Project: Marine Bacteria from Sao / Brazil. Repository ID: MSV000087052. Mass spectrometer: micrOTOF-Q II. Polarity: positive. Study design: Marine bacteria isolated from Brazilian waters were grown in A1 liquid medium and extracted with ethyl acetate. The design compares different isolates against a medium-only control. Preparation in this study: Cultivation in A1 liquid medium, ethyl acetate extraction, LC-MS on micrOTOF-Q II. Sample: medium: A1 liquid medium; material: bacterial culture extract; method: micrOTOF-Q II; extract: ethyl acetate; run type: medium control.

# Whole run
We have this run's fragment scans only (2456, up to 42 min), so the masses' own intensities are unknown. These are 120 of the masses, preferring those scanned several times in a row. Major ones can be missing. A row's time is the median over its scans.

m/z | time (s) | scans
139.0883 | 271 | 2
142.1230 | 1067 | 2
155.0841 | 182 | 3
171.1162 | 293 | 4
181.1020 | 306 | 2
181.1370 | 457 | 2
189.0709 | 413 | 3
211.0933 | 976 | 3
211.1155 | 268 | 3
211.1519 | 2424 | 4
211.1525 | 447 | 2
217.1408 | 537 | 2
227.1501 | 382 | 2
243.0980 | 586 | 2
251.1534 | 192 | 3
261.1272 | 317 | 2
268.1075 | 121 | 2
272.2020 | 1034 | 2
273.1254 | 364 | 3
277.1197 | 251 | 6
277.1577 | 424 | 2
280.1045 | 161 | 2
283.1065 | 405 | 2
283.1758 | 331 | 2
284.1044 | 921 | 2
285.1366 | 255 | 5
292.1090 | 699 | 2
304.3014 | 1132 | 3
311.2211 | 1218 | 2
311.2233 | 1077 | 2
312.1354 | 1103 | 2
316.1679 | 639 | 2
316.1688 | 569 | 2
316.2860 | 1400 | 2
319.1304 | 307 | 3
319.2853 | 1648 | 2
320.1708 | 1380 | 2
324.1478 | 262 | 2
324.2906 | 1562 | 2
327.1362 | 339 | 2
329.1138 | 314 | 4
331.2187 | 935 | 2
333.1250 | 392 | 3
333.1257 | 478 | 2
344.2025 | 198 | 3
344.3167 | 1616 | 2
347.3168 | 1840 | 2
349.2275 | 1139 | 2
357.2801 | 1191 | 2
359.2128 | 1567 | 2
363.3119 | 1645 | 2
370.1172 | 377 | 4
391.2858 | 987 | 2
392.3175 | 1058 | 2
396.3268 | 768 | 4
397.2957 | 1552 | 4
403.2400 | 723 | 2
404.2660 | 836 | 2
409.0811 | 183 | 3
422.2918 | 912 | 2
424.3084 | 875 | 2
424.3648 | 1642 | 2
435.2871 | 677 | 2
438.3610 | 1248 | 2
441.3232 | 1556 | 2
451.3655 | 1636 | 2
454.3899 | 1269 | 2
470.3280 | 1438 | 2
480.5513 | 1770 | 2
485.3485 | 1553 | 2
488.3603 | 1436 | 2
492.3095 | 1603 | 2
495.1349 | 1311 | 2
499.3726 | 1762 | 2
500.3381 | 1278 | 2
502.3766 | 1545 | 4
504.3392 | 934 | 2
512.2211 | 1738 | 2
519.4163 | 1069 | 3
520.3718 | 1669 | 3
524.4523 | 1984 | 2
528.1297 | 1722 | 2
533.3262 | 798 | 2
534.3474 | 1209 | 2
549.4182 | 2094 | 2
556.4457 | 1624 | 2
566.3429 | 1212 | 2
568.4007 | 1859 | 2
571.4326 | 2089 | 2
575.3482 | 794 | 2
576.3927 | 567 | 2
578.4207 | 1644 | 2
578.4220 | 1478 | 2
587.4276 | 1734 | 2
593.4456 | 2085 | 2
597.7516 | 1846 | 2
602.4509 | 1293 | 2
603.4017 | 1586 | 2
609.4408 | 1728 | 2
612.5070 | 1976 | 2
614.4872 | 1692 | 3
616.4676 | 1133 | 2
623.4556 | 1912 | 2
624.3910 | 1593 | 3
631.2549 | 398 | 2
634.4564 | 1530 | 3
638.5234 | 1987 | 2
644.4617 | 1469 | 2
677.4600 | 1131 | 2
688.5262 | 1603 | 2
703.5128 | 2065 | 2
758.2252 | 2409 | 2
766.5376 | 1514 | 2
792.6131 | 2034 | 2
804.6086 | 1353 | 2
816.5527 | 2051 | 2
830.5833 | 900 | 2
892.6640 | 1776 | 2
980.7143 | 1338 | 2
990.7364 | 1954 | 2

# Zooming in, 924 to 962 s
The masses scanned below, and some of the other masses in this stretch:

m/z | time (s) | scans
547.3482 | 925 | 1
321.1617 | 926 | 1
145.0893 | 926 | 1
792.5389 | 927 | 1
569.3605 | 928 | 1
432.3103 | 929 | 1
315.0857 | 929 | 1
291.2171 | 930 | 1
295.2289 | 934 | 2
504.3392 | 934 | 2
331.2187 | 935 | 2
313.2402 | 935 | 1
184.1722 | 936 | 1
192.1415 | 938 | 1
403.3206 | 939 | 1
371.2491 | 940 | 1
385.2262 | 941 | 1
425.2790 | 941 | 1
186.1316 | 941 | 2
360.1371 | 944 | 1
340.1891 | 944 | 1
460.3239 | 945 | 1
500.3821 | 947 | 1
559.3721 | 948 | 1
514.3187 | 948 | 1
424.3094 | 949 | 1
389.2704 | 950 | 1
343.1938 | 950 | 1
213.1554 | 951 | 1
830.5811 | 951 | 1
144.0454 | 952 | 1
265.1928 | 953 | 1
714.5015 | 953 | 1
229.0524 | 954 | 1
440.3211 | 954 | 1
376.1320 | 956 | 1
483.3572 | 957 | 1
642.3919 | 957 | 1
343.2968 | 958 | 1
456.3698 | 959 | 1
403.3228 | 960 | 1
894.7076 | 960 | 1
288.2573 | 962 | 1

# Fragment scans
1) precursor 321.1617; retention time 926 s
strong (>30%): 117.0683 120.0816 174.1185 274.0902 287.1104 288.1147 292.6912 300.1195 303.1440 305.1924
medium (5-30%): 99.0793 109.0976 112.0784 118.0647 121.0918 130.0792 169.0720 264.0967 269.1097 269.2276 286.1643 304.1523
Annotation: Tentative composition C20H21N2O2+. Much of the strong signal is not assigned to this ion.

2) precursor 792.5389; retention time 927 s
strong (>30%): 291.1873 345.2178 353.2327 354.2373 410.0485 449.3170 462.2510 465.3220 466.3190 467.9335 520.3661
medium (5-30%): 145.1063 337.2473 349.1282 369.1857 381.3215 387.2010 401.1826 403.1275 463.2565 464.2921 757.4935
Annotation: Losses from the precursor: H2O + NH3 to 757.4935. Low-mass fragments fit 145.1063 C5H13N4O+.

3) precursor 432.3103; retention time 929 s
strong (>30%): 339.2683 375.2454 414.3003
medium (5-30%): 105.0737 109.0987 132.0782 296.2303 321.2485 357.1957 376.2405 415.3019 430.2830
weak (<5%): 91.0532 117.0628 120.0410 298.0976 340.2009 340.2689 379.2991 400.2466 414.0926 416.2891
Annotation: Tentative composition C26H42NO4+.
Annotated peaks:
414.3003: C26H40NO3+ (loss of H2O)
339.2683: C24H35O+ (loss of C2H7NO3)
91.0532: C7H7+

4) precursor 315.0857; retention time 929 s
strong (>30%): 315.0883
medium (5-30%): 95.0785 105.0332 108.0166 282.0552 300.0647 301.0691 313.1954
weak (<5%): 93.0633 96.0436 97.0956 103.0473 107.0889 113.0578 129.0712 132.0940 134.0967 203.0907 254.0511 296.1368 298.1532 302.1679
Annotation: Low-mass fragments fit 134.0967 C9H12N+.

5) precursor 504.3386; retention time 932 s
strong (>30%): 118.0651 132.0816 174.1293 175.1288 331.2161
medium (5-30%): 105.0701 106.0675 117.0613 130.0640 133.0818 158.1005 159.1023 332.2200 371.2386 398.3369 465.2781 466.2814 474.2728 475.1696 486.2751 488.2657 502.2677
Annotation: Low-mass fragments fit 118.0651 C8H8N+, 105.0701 C8H9+. Tentative formulas, best first: C26H50NO6S+ 0.18.

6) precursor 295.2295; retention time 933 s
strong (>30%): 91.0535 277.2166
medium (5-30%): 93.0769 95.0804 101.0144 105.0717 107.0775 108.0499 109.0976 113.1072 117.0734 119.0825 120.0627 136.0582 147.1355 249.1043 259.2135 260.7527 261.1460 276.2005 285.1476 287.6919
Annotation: Tentative composition C18H31O3+.
Annotated peaks:
277.2166: C18H29O2+ (loss of H2O)
91.0535: C7H7+

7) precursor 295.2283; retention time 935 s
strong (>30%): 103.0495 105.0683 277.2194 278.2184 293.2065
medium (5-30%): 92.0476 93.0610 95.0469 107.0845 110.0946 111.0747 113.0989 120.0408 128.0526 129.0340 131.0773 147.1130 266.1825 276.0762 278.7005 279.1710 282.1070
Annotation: Tentative composition C18H31O3+. Much of the strong signal is not assigned to this ion.

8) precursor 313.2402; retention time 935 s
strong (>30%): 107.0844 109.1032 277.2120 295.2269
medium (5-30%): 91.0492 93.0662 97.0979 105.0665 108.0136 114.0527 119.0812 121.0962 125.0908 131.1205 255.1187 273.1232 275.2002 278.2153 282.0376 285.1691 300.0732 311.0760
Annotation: Tentative composition C18H33O4+. Much of the strong signal is not assigned to this ion.

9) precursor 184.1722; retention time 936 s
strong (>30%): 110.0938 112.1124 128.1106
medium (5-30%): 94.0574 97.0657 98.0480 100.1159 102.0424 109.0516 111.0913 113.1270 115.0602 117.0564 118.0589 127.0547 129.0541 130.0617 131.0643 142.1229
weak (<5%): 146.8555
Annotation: Low-mass fragments fit 97.0657 C6H9O+.

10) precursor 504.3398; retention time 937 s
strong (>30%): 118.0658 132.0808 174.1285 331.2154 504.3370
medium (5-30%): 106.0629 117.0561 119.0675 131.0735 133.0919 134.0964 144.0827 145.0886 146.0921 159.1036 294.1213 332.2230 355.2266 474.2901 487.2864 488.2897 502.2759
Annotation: Tentative composition C35H42N3+.
Annotated peaks:
504.3370: precursor
474.2901: C33H36N3+ (loss of C2H6)
331.2154: C23H27N2+
174.1285: C12H16N+
134.0964: C9H12N+
132.0808: C9H10N+
118.0658: C8H8N+

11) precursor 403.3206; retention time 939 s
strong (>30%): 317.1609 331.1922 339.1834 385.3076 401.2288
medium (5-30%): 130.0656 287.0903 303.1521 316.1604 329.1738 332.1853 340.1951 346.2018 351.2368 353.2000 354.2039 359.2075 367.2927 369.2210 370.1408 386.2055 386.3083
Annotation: Losses from the precursor: H2O to 385.3076, 2 H2O to 367.2927.

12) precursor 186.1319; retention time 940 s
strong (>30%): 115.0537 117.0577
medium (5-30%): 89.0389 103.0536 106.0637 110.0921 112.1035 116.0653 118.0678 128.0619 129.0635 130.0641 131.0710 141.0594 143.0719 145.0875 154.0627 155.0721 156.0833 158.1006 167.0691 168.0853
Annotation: Losses from the precursor: C5H8 to 118.0678.

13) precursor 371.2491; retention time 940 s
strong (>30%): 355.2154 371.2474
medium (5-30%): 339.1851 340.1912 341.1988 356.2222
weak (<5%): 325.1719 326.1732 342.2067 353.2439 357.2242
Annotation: Ion formula C26H31N2+; adduct and structure open.
Annotated peaks:
371.2474: precursor
355.2154: C25H27N2+ (loss of CH4)
341.1988: C24H25N2+ (loss of C2H6)

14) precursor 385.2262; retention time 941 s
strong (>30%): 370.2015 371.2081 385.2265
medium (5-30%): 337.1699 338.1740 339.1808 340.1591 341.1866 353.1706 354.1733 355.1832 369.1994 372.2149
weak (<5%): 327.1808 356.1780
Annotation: Losses from the precursor: C2H6O to 339.1808. Tentative formulas, best first: C21H29N4O3+ 0.11.

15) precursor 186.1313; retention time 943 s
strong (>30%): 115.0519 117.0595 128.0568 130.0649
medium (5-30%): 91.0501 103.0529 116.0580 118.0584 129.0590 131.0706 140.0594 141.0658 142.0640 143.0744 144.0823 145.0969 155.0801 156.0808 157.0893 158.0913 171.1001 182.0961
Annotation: Unknown.

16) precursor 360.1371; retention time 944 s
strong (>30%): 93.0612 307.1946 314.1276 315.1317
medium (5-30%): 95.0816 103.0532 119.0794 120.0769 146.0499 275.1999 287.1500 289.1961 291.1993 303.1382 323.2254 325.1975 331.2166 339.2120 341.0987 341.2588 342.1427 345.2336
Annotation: Losses from the precursor: CH2O2 to 314.1276. Low-mass fragments fit 119.0794 C4H11N2O2+.

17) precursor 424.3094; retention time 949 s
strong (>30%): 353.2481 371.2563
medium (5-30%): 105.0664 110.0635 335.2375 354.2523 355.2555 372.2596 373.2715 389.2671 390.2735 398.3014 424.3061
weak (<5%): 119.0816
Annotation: [M+NH4]+ of C24H38O5; probably 7-Ketodeoxycholic acid, CC(CCC(=O)O)C1CCC2C3C(=O)CC4CC(O)CCC4(C)C3CC(O)C12C or a near isomer.
Possible structures for C24H38O5 [M+NH4]+ (probability):
7-Ketodeoxycholic acid, CC(CCC(=O)O)C1CCC2C3C(=O)CC4CC(O)CCC4(C)C3CC(O)C12C, p=23%
none of these, p=77%
Annotated peaks:
424.3061: precursor
389.2671: C24H37O4+ (loss of H2O + NH3)
371.2563: C24H35O3+ (loss of 2 H2O + NH3)
353.2481: C24H33O2+
335.2375: C24H31O+

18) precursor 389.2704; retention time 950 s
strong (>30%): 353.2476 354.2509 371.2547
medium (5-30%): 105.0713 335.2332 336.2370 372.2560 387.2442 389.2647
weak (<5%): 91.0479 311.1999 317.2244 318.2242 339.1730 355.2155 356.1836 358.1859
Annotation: Appears at about the same time as scan 17, and together they fit one molecule, C24H38O5, as [M+NH4]+ there and [M+H-H2O]+ here. So this ion is probably C24H37O4+.
Annotated peaks:
389.2647: precursor
371.2547: C24H35O3+ (loss of H2O)
353.2476: C24H33O2+ (loss of 2 H2O)
335.2332: C24H31O+ (loss of 3 H2O)
311.1999: C21H27O2+

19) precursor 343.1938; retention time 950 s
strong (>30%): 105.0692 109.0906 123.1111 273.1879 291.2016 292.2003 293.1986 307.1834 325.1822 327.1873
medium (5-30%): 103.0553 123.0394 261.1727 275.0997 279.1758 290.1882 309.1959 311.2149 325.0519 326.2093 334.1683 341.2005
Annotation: Losses from the precursor: CH2O2 + H2O to 279.1758.

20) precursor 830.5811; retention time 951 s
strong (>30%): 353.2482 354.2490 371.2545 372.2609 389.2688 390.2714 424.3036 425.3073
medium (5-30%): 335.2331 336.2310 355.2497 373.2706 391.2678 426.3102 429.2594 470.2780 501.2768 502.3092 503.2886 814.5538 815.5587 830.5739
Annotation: Elutes with scan 17, and together they fit one molecule, C24H38O5, as [M+NH4]+ there and [2M+NH4]+ here. [2M+NH4]+ of C24H38O5; probably 7-Ketodeoxycholic acid, CC(CCC(=O)O)C1CCC2C3C(=O)CC4CC(O)CCC4(C)C3CC(O)C12C or a near isomer. Likely class: Steroids and steroid derivatives. Another ion of the same compound would help confirm this.
Annotated peaks:
830.5739: precursor
425.3073: C21H45O8+
424.3036: C24H42NO5+
391.2678: C20H39O7+
389.2688: C24H37O4+
373.2706: C24H37O3+
371.2545: C24H35O3+
336.2310: C23H30NO+
335.2331: C24H31O+

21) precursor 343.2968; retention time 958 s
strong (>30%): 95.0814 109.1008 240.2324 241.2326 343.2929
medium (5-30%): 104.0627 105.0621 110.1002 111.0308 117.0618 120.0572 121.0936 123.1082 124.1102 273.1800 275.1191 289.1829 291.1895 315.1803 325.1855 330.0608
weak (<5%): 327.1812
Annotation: Ion formula C19H39N2O3+; adduct and structure open. Likely class: Carboxylic acids and derivatives.
Annotated peaks:
343.2929: precursor
240.2324: C15H30NO+
124.1102: C8H14N+
109.1008: C8H13+

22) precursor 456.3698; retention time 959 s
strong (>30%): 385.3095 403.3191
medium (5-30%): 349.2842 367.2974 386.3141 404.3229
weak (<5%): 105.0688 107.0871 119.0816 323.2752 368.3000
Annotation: Ion C26H50NO5+, likely [M+NH4]+ of C26H46O5; structure open.
Possible structures for C26H46O5 [M+NH4]+ (probability):
CC(O)C(O)CCC(C)C1CCC2C3C(O)CC4CC(O)CCC4(C)C3CC(O)C12C, p=25%
CC(CCC(O)CCO)C1CCC2C3C(O)CC4CC(O)CCC4(C)C3CC(O)C12C, p=22%
CC(CC(O)CCCO)C1CCC2C3C(O)CC4CC(O)CCC4(C)C3CC(O)C12C, p=3%
none of these, p=50%
Annotated peaks:
403.3191: C26H43O3+ (loss of 2 H2O + NH3)
385.3095: C26H41O2+
367.2974: C26H39O+
105.0688: C8H9+

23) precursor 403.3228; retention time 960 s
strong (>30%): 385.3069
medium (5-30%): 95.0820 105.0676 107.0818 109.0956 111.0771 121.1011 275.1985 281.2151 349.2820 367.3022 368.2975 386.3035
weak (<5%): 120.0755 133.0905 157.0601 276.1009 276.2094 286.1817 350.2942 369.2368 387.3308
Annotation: Comes out with scan 22, and together they fit one molecule, C26H46O5, as [M+NH4]+ there and [M+H-2H2O]+ here. That would make the ion C26H43O3+.
Annotated peaks:
385.3069: C26H41O2+ (loss of H2O)
275.1985: C18H27O2+
121.1011: C9H13+

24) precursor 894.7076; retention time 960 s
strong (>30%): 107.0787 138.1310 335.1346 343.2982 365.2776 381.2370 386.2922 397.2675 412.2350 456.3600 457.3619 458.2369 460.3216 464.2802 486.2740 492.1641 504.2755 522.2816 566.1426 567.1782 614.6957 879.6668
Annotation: Comes out with scan 22, and the two masses fit one molecule, C26H46O5, as [M+NH4]+ there and [2M+NH4]+ here. So this ion is probably C52H96NO10+.
Annotated peaks:
504.2755: C24H42NO10+
458.2369: C22H36NO9+
457.3619: C30H49O3+
456.3600: C33H46N+
381.2370: C25H33O3+
343.2982: C24H39O+

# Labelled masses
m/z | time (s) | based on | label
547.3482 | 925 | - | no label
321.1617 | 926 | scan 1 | tentatively C20H21N2O2+ (the spectrum may be mixed)
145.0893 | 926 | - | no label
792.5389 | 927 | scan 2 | no label
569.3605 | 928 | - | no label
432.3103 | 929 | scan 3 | tentatively C26H42NO4+
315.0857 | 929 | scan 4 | no label
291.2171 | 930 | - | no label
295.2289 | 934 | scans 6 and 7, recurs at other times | tentatively C18H31O3+ (perhaps background, or a peak's tail)
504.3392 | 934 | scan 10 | tentatively C35H42N3+
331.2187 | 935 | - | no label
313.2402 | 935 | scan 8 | tentatively C18H33O4+ (the spectrum may be mixed)
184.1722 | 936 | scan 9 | no label
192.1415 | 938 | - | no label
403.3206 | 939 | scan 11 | no label
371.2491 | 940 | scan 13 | C26H31N2+
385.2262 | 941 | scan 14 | no label
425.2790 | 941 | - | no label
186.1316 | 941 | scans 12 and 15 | no label
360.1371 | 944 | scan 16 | no label
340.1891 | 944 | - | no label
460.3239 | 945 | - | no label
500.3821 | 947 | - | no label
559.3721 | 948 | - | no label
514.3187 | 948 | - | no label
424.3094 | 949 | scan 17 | likely 7-Ketodeoxycholic acid or an isomer, C24H38O5 [M+NH4]+
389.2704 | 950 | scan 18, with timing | probably [M+H-H2O]+ of the molecule that gives 424.3094 (likely 7-Ketodeoxycholic acid or an isomer)
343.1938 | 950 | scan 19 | no label
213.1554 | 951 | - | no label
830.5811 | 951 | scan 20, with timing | probably [2M+NH4]+ of the molecule that gives 424.3094 (likely 7-Ketodeoxycholic acid or an isomer)
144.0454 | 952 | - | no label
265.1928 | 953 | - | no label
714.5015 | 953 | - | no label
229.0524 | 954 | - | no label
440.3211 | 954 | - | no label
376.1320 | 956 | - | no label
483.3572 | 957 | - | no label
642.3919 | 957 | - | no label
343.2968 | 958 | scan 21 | C19H39N2O3+
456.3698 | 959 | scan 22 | probably C26H46O5 [M+NH4]+
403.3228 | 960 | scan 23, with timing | probably [M+H-2H2O]+ of the molecule that gives 456.3698 (C26H46O5)
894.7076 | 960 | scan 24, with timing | probably [2M+NH4]+ of the molecule that gives 456.3698 (C26H46O5)
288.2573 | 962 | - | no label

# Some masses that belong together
- At 949 s, 3 masses probably come from one molecule, likely 7-Ketodeoxycholic acid or an isomer (C24H38O5): 424.3094 [M+NH4]+, 389.2704 [M+H-H2O]+ and 830.5811 [2M+NH4]+.
- At 959 s, 3 masses probably come from one molecule, C26H46O5: 456.3698 [M+NH4]+, 403.3228 [M+H-2H2O]+ and 894.7076 [2M+NH4]+.